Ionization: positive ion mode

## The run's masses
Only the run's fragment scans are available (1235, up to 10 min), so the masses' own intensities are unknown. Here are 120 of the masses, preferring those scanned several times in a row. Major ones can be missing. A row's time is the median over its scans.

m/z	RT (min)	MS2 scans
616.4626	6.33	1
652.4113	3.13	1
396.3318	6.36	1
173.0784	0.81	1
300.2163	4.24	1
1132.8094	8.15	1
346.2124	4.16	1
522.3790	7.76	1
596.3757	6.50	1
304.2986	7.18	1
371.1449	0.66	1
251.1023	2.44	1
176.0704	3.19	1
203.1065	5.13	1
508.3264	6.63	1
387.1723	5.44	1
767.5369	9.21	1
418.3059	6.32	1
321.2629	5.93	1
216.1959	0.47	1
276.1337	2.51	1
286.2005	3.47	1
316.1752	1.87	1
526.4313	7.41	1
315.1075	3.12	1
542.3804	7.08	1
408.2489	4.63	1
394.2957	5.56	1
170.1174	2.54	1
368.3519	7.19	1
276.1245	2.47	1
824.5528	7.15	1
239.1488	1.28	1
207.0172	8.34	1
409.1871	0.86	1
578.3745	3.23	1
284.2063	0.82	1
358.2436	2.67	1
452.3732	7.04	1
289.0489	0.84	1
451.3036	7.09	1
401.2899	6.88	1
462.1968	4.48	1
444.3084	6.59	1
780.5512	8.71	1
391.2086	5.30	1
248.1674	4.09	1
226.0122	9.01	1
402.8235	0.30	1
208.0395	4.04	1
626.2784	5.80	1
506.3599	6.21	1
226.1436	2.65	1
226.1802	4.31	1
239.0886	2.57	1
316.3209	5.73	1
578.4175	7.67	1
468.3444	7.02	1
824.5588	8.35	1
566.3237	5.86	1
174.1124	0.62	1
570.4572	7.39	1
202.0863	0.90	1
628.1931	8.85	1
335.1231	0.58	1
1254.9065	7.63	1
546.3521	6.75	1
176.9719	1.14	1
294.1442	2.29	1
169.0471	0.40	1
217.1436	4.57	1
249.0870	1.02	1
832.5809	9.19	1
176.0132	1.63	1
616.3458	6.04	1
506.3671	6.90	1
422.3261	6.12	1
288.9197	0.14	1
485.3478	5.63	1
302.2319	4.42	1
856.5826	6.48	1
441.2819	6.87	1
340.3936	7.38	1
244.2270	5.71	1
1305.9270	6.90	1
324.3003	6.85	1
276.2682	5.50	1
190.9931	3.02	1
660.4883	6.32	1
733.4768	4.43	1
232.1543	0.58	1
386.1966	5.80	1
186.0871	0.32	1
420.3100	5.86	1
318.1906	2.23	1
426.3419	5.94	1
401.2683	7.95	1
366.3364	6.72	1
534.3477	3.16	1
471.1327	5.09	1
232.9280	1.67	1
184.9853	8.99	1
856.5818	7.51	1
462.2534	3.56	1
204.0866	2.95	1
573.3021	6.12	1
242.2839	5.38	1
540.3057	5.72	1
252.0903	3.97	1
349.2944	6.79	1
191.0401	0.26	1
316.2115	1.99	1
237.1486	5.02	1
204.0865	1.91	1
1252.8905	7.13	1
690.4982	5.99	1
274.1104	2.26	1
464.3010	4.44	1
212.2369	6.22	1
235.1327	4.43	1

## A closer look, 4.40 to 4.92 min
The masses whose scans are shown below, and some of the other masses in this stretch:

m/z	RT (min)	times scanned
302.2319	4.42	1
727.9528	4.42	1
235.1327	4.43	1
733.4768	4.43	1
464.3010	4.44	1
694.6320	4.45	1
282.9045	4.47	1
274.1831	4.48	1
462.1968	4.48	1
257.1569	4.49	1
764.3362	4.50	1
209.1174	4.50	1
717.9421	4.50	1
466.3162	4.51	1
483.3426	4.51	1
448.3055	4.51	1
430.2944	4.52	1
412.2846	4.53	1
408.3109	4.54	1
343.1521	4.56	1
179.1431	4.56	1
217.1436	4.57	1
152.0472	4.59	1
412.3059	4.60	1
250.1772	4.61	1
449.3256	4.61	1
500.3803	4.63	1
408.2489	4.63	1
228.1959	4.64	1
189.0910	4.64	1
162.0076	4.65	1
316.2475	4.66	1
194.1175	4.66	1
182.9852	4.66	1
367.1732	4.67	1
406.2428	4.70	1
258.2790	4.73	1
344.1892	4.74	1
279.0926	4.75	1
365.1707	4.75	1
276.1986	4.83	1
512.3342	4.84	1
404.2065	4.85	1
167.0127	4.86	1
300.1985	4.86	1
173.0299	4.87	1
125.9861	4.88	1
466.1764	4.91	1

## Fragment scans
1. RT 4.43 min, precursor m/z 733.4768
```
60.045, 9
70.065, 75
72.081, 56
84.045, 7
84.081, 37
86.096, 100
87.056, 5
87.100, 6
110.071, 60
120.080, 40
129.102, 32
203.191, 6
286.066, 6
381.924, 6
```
By mass alone: 129.102 C6H13N2O+, 120.080 C8H10N+, 110.071 C5H8N3+, 87.056 C3H7N2O+, 86.096 C5H12N+, 84.081 C5H10N+, 84.045 C4H6NO+, 72.081 C4H10N+, 70.065 C4H8N+, 60.045 C2H6NO+. Possible markers: 120.080 (phenylalanine immonium), 110.071 (histidine immonium), 86.096 (leucine or isoleucine immonium).

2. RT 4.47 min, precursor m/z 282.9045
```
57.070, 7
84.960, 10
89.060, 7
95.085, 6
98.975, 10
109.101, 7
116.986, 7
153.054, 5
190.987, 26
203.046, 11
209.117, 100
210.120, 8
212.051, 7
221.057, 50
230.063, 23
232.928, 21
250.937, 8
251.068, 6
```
By mass alone: 57.070 C4H9+.

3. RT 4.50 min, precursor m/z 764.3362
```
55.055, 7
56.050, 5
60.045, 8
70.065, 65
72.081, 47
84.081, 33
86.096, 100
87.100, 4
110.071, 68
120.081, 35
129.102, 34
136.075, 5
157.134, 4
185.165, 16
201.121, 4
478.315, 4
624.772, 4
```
By mass alone: 129.102 C6H13N2O+, 120.081 C8H10N+, 110.071 C5H8N3+, 86.096 C5H12N+, 84.081 C5H10N+, 72.081 C4H10N+, 70.065 C4H8N+, 60.045 C2H6NO+, 55.055 C4H7+. Possible markers: 120.081 (phenylalanine immonium), 110.071 (histidine immonium), 86.096 (leucine or isoleucine immonium).

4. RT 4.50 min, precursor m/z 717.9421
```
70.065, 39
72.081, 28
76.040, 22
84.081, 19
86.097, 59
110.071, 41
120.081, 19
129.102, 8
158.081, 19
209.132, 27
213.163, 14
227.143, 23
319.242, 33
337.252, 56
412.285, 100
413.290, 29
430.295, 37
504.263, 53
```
By mass alone: 158.081 C7H12NO3+, 129.102 C6H13N2O+, 120.081 C8H10N+, 110.071 C5H8N3+, 86.097 C5H12N+, 84.081 C5H10N+, 76.040 C2H6NO2+, 72.081 C4H10N+, 70.065 C4H8N+. Possible markers: 120.081 (phenylalanine immonium), 110.071 (histidine immonium), 86.097 (leucine or isoleucine immonium).

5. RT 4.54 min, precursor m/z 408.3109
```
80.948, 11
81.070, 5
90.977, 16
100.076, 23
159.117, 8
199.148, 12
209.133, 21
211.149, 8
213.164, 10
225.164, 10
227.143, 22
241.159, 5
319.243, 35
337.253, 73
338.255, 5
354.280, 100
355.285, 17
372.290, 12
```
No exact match. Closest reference: a known compound, CC(CCC(=O)OCCN)C1CCC2C3C(O)CC4CC(O)CCC4(C)C3CC(O)C12C ([M+H]+ 452.3370), shifted by -44.0262 (-C2H4O). That gives C24H41NO4 ([M+H]+). The link is tentative.
Assigned peaks:
m/z 372.290 C24H38NO2+ (2 H2O lost)
m/z 354.280 C24H36NO+ (3 H2O lost)
m/z 337.253 C24H33O+
m/z 319.243 C24H31+
m/z 213.164 C16H21+
m/z 211.149 C16H19+
m/z 209.133 C16H17+
m/z 199.148 C15H19+
m/z 159.117 C12H15+
m/z 100.076 C5H10NO+

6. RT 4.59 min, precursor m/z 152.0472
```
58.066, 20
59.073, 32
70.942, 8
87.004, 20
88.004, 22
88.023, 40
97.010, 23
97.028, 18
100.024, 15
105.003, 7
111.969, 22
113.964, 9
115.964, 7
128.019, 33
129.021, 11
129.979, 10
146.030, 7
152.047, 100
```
Ion formula probably C6H11KNO+. Another ion of the same compound would help confirm this. Some main peaks are unassigned, so the spectrum may be mixed.

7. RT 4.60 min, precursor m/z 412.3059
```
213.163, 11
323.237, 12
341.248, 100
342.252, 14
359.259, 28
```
[M+NH4]+ of C23H38O5; best candidate, uncertain: Norcholic acid, CC(CC(=O)O)C1CCC2C3C(O)CC4CC(O)CCC4(C)C3CC(O)C12C. Confidence 0.51.
Candidates for C23H38O5 [M+NH4]+, with the chance of each:
Norcholic acid, CC(CC(=O)O)C1CCC2C3C(O)CC4CC(O)CCC4(C)C3CC(O)C12C 51%
CC(CCC(=O)O)C1CCC2C1C(O)CC1C2C(O)CC2CC(O)CCC21C 8%
CC(CCC(=O)O)C1CCC2C3C(O)CC4CC(O)CCC4C3CC(O)C12C 5%
Noravicholic acid, CC(CC(=O)O)C1C(O)CC2C3C(O)CC4CC(O)CCC4(C)C3CCC21C 4%
CC(CCC(=O)O)C1C(O)CC2C1CCC1C2C(O)CC2CC(O)CCC21C 4%
other 28%
Assigned peaks:
m/z 359.259 C23H35O3+ (2 H2O + NH3 lost)
m/z 341.248 C23H33O2+
m/z 323.237 C23H31O+
m/z 213.163 C16H21+

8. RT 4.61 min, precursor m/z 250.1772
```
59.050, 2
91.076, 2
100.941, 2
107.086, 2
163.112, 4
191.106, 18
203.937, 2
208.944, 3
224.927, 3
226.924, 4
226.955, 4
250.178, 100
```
Ion formula C13H25NNaO2+; adduct and structure open. Another ion of the same compound would help confirm this.

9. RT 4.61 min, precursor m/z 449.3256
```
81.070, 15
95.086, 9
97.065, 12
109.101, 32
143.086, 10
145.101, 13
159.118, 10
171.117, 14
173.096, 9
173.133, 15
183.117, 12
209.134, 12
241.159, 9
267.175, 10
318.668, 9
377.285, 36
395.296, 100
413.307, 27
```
C27H45O5+; most likely C27H44O5 as [M+H]+. No structure assigned. Confidence 0.84. Likely class: Steroids and steroid derivatives.
Candidates for C27H44O5 [M+H]+, with the chance of each:
CC(CCC(O)C(C)(C)O)C1CCC2C3C(O)CC4=CC(=O)CCC4(C)C3CC(O)C12C 45%
CC(CCCC(C)(O)CO)C1CCC2C3C(O)CC4=CC(=O)CCC4(C)C3CC(O)C12C (in silico) 9%
other 46%
Assigned peaks:
m/z 395.296 C27H39O2+ (3 H2O lost)
m/z 377.285 C27H37O+
m/z 241.159 C17H21O+
m/z 183.117 C14H15+
m/z 173.133 C13H17+
m/z 173.096 C12H13O+
m/z 171.117 C13H15+
m/z 159.118 C12H15+
m/z 145.101 C11H13+
m/z 143.086 C11H11+
m/z 109.101 C8H13+
m/z 97.065 C6H9O+
m/z 95.086 C7H11+
m/z 81.070 C6H9+

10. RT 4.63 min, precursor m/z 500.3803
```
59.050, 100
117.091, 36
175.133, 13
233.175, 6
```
[M+NH4]+ of C24H50O9; best candidate, uncertain: PPG (8), CC(O)COC(C)COC(C)COC(C)COC(C)COC(C)COC(C)COC(C)CO. Confidence 0.59. Likely class: Organooxygen compounds.
Candidates for C24H50O9 [M+NH4]+, with the chance of each:
PPG (8), CC(O)COC(C)COC(C)COC(C)COC(C)COC(C)COC(C)COC(C)CO 59%
CC(O)COC(C)COC(C)COC(C)COCC(C)OCC(C)OCC(C)OCC(C)O 6%
other 35%
Assigned peaks:
m/z 233.175 C12H25O4+
m/z 175.133 C9H19O3+
m/z 117.091 C6H13O2+
m/z 59.050 C3H7O+

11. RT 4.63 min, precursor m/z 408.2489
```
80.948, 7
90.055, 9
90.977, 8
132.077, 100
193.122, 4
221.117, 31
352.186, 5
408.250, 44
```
Ranked ion formulas (unconfirmed): C21H34N3O5+, score 0.68. The first would be C21H33N3O5 as [M+H]+. If C21H34N3O5+: assigned ions: 352.186 C17H26N3O5+, 221.117 C13H17O3+, 193.122 C12H17O2+, 132.077 C4H10N3O2+, 90.055 C3H8NO2+.

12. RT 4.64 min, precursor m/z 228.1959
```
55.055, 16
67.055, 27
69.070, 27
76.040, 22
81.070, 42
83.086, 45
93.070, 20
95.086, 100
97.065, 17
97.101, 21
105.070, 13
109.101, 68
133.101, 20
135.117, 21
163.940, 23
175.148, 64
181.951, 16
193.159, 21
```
Ion formula C13H26NO2+; adduct and structure open. Confidence 1.00. Likely class: Fatty Acyls.
Assigned peaks:
m/z 193.159 C13H21O+ (H2O + NH3 lost)
m/z 175.148 C13H19+ (2 H2O + NH3 lost)
m/z 135.117 C10H15+
m/z 133.101 C10H13+
m/z 109.101 C8H13+ (C5H13NO2 lost)
m/z 105.070 C8H9+
m/z 97.101 C7H13+ (C6H13NO2 lost)
m/z 97.065 C6H9O+ (C7H17NO lost)
m/z 95.086 C7H11+ (C6H15NO2 lost)
m/z 93.070 C7H9+
m/z 83.086 C6H11+ (C7H15NO2 lost)
m/z 81.070 C6H9+ (C7H17NO2 lost)
m/z 76.040 C2H6NO2+ (C11H20 lost)
m/z 69.070 C5H9+ (C8H17NO2 lost)
m/z 67.055 C5H7+ (C8H19NO2 lost)
m/z 55.055 C4H7+ (C9H19NO2 lost)

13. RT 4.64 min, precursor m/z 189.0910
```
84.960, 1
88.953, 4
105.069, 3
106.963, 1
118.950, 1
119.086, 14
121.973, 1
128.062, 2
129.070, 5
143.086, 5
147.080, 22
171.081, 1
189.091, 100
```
Ion formula C12H13O2+; adduct and structure open. Confidence 1.00.
Assigned peaks:
m/z 189.091 C12H13O2+ (precursor)
m/z 171.081 C12H11O+ (H2O lost)
m/z 147.080 C10H11O+ (C2H2O lost)
m/z 143.086 C11H11+ (CH2O2 lost)
m/z 129.070 C10H9+ (C2H4O2 lost)
m/z 119.086 C9H11+ (C3H2O2 lost)
m/z 105.069 C8H9+ (C4H4O2 lost)

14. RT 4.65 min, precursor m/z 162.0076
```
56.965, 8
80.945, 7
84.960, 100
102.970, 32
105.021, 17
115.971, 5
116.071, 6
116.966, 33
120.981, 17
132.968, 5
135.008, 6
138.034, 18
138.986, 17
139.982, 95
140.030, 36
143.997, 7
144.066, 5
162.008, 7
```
Likely inorganic or metal-containing ion. Confidence 0.80.

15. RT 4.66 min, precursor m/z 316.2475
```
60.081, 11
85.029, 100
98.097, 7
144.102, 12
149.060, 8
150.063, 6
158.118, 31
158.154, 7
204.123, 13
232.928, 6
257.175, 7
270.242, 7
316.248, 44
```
Fragments are those of a acylcarnitine. Mass fits CAR 10:0, C17H33NO4, as [M+H]+. Branching and the place of the chain on the backbone are not determined.
Assigned peaks:
m/z 316.248 C17H34NO4+ (precursor)
m/z 270.242 C16H32NO2+ (CH2O2 lost)
m/z 257.175 C14H25O4+ (C3H9N lost)
m/z 204.123 C9H18NO4+ (C8H16 lost)
m/z 158.154 C9H20NO+ (C8H14O3 lost)
m/z 158.118 C8H16NO2+ (C9H18O2 lost)
m/z 149.060 C9H9O2+
m/z 144.102 C7H14NO2+ (C10H20O2 lost)
m/z 98.097 C6H12N+
m/z 85.029 C4H5O2+
m/z 60.081 C3H10N+

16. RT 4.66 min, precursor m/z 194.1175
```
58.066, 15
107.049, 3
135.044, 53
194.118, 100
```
[M]+ of C11H16NO2; best candidate, uncertain: (4-carboxyphenyl)methyl-trimethylazanium, C[N+](C)(C)Cc1ccc(C(=O)O)cc1. Confidence 0.58.
Candidates for C11H16NO2 [M]+, with the chance of each:
(4-carboxyphenyl)methyl-trimethylazanium, C[N+](C)(C)Cc1ccc(C(=O)O)cc1 58%
(3-carboxyphenyl)methyl-trimethylazanium, C[N+](C)(C)Cc1cccc(C(=O)O)c1 6%
other 36%
Assigned peaks:
m/z 194.118 C11H16NO2+ (precursor)
m/z 135.044 C8H7O2+ (C3H9N lost)
m/z 107.049 C7H7O+ (C4H9NO lost)
m/z 58.066 C3H8N+ (C8H8O2 lost)

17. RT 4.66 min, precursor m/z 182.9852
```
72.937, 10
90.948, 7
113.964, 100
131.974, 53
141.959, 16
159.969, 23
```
Likely inorganic or metal-containing ion. Confidence 0.80.

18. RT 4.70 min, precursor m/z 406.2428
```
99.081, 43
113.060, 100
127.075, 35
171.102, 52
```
Ranked ion formulas (unconfirmed): C19H36NO8+, score 0.81. The first would be C19H32O8 as [M+NH4]+. If C19H36NO8+: assigned ions: 171.102 C9H15O3+, 127.075 C7H11O2+, 113.060 C6H9O2+, 99.081 C6H11O+.

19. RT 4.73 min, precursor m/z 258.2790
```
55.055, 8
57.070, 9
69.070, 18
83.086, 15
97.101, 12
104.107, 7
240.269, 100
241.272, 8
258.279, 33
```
C16H36NO+; most likely C16H35NO as [M+H]+. No structure assigned. Confidence 0.99.
Candidates for C16H35NO [M+H]+, with the chance of each:
1-aminohexadecan-2-ol, CCCCCCCCCCCCCCC(O)CN 22%
CCCCCCCCCCCCC(O)CCCN (in silico) 3%
other 75%
Assigned peaks:
m/z 258.279 C16H36NO+ (precursor)
m/z 240.269 C16H34N+ (H2O lost)
m/z 104.107 C5H14NO+ (C11H22 lost)
m/z 97.101 C7H13+
m/z 83.086 C6H11+
m/z 69.070 C5H9+
m/z 57.070 C4H9+
m/z 55.055 C4H7+

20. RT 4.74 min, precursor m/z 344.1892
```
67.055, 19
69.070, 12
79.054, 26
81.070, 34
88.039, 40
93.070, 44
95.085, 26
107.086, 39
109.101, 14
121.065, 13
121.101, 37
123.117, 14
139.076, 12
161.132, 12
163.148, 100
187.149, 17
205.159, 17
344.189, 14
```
C17H30NO4S+; most likely C17H29NO4S as [M+H]+. No structure assigned. Confidence 0.73.
Assigned peaks:
m/z 344.189 C17H30NO4S+ (precursor)
m/z 205.159 C14H21O+ (C3H9NO3S lost)
m/z 187.149 C14H19+
m/z 163.148 C12H19+ (C5H11NO4S lost)
m/z 161.132 C12H17+ (C5H13NO4S lost)
m/z 139.076 C8H11O2+
m/z 123.117 C9H15+
m/z 121.101 C9H13+
m/z 121.065 C8H9O+
m/z 109.101 C8H13+
m/z 107.086 C8H11+
m/z 95.085 C7H11+
m/z 93.070 C7H9+
m/z 88.039 C3H6NO2+
m/z 81.070 C6H9+
m/z 79.054 C6H7+
m/z 69.070 C5H9+
m/z 67.055 C5H7+

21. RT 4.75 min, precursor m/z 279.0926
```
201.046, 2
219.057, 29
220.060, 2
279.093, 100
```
Ion formula probably C18H16OP+.

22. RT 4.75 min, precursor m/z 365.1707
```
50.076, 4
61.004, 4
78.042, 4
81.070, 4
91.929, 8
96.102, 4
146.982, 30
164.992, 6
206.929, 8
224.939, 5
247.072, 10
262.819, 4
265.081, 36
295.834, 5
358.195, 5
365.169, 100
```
[M+Na]+ of C14H31O7P; best candidate, uncertain: bis(2-butoxyethyl) 2-hydroxyethyl phosphate, CCCCOCCOP(=O)(OCCO)OCCOCCCC. This scan alone may not settle the call. Confidence 0.59.
Candidates for C14H31O7P [M+Na]+, with the chance of each:
bis(2-butoxyethyl) 2-hydroxyethyl phosphate, CCCCOCCOP(=O)(OCCO)OCCOCCCC 59%
other 41%
Assigned peaks:
m/z 365.169 C14H31NaO7P+ (precursor)
m/z 265.081 C8H19NaO6P+ (C6H12O lost)
m/z 164.992 C2H7NaO5P+
m/z 146.982 C2H5NaO4P+
m/z 81.070 C6H9+

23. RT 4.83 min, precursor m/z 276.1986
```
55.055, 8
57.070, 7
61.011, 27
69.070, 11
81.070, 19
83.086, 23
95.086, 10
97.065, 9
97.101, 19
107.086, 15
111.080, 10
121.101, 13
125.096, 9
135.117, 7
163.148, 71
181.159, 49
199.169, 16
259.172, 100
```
Losses from the precursor: NH3 to 259.172. Ranked ion formulas (unconfirmed): C14H30NO2S+, score 0.82. The first would be C14H29NO2S as [M+H]+. If C14H30NO2S+: assigned ions: 259.172 C14H27O2S+, 199.169 C12H23O2+, 181.159 C12H21O+, 163.148 C12H19+, 135.117 C10H15+, 125.096 C8H13O+, 121.101 C9H13+, 111.080 C7H11O+, 107.086 C8H11+, 97.101 C7H13+, 97.065 C6H9O+, 95.086 C7H11+, 83.086 C6H11+, 81.070 C6H9+, 69.070 C5H9+, 61.011 C2H5S+, 57.070 C4H9+, 55.055 C4H7+.

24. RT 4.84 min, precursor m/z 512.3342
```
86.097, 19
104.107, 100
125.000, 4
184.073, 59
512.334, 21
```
A weak lead: LPC 16:0;O, C24H50NO8P, [M+H]+. Confidence 0.98.
Assigned peaks:
m/z 512.334 C24H51NO8P+ (precursor)
m/z 184.073 C5H15NO4P+
m/z 125.000 C2H6O4P+
m/z 104.107 C5H14NO+
m/z 86.097 C5H12N+

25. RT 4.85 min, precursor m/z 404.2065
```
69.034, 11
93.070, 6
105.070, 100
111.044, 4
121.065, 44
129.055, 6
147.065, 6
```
C22H30NO6+; most likely C22H26O6 as [M+NH4]+. No structure assigned. Confidence 0.98.
Candidates for C22H26O6 [M+NH4]+, with the chance of each:
Cc1ccc(C2OC3COC(c4ccc(C)cc4)OC3C(C(O)CO)O2)cc1 47%
Cc1ccc(C2OCC(C(O)C(O)C3COC(c4ccc(C)cc4)O3)O2)cc1 9%
Cc1ccccc1C1OC2COC(c3ccccc3C)OC2C(C(O)CO)O1 4%
Cc1ccc(C2OCC(C3OC(c4ccc(C)cc4)OC3C(O)CO)O2)cc1 3%
other 37%
Assigned peaks:
m/z 147.065 C6H11O4+
m/z 129.055 C6H9O3+
m/z 121.065 C8H9O+
m/z 111.044 C6H7O2+
m/z 105.070 C8H9+
m/z 93.070 C7H9+
m/z 69.034 C4H5O+

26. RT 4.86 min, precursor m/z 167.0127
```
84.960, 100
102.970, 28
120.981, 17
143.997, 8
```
Likely inorganic or metal-containing ion. Confidence 0.80.

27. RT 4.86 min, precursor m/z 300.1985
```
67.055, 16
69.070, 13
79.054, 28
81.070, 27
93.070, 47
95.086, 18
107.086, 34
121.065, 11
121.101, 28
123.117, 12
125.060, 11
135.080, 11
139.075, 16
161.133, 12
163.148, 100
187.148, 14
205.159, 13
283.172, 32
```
Ion formula C16H30NO2S+; adduct and structure open. Confidence 0.93.
Assigned peaks:
m/z 283.172 C16H27O2S+ (NH3 lost)
m/z 205.159 C14H21O+
m/z 187.148 C14H19+
m/z 163.148 C12H19+ (C4H11NO2S lost)
m/z 161.133 C12H17+
m/z 139.075 C8H11O2+ (C8H19NS lost)
m/z 135.080 C9H11O+
m/z 125.060 C7H9O2+ (C9H21NS lost)
m/z 123.117 C9H15+ (C7H15NO2S lost)
m/z 121.101 C9H13+ (C7H17NO2S lost)
m/z 121.065 C8H9O+
m/z 107.086 C8H11+ (C8H19NO2S lost)
m/z 95.086 C7H11+
m/z 93.070 C7H9+
m/z 81.070 C6H9+
m/z 79.054 C6H7+
m/z 69.070 C5H9+
m/z 67.055 C5H7+

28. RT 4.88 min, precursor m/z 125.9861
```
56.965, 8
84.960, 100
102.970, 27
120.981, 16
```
Reads as calcium adduct ion (CaC3H4NO2+). Confidence 0.65.

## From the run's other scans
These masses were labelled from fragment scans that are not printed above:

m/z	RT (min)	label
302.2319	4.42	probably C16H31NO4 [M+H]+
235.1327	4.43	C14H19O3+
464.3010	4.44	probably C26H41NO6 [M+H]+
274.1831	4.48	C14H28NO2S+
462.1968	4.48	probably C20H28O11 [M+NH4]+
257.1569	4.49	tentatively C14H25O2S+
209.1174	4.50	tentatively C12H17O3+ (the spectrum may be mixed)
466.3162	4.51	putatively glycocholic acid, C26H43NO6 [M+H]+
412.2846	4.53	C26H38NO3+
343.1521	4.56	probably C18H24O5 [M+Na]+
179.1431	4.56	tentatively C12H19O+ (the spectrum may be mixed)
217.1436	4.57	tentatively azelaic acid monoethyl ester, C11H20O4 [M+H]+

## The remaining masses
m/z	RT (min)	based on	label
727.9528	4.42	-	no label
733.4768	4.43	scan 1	no label
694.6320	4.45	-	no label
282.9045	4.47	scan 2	no label
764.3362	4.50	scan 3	no label
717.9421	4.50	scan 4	no label
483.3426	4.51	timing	probably [M+NH4]+ of the molecule that gives 466.3162 (putatively glycocholic acid)
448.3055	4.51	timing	probably [M+H-H2O]+ of the molecule that gives 466.3162 (putatively glycocholic acid)
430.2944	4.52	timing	probably [M+H-2H2O]+ of the molecule that gives 466.3162 (putatively glycocholic acid)
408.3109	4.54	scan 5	probably C24H41NO4 [M+H]+
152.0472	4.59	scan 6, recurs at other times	tentatively C6H11KNO+ (the spectrum may be mixed) (perhaps background, or a peak's tail)
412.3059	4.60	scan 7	tentatively Norcholic acid, C23H38O5 [M+NH4]+
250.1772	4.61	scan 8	probably C13H25NNaO2+
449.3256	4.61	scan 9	probably C27H44O5 [M+H]+
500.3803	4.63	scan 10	tentatively PPG (8), C24H50O9 [M+NH4]+, usually a lab contaminant
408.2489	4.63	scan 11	no label
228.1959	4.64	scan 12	C13H26NO2+
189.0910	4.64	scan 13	C12H13O2+
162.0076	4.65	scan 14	probably an inorganic or metal-containing ion
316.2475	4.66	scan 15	CAR 10:0, C17H33NO4 [M+H]+
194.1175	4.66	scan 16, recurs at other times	tentatively (4-carboxyphenyl)methyl-trimethylazanium, C11H16NO2 [M]+, usually a lab contaminant (perhaps background, or a peak's tail)
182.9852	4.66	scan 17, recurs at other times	probably an inorganic or metal-containing ion (perhaps background, or a peak's tail)
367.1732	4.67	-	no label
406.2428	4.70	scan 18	no label
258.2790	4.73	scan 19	probably C16H35NO [M+H]+
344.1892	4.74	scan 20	probably C17H29NO4S [M+H]+
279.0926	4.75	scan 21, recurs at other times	tentatively C18H16OP+ (perhaps background, or a peak's tail)
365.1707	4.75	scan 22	tentatively bis(2-butoxyethyl) 2-hydroxyethyl phosphate, C14H31O7P [M+Na]+, usually a lab contaminant
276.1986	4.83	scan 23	no label
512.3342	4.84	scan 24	tentatively LPC 16:0;O, C24H50NO8P [M+H]+
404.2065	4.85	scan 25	probably C22H26O6 [M+NH4]+
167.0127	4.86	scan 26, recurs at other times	probably an inorganic or metal-containing ion (perhaps background, or a peak's tail)
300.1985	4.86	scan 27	C16H30NO2S+
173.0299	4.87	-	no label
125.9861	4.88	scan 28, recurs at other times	probably a calcium adduct ion (perhaps background, or a peak's tail)
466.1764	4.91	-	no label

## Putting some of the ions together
- At 4.51 min, 4 masses probably come from one molecule, putatively glycocholic acid (C26H43NO6): 466.3162 [M+H]+, 483.3426 [M+NH4]+, 448.3055 [M+H-H2O]+ and 430.2944 [M+H-2H2O]+.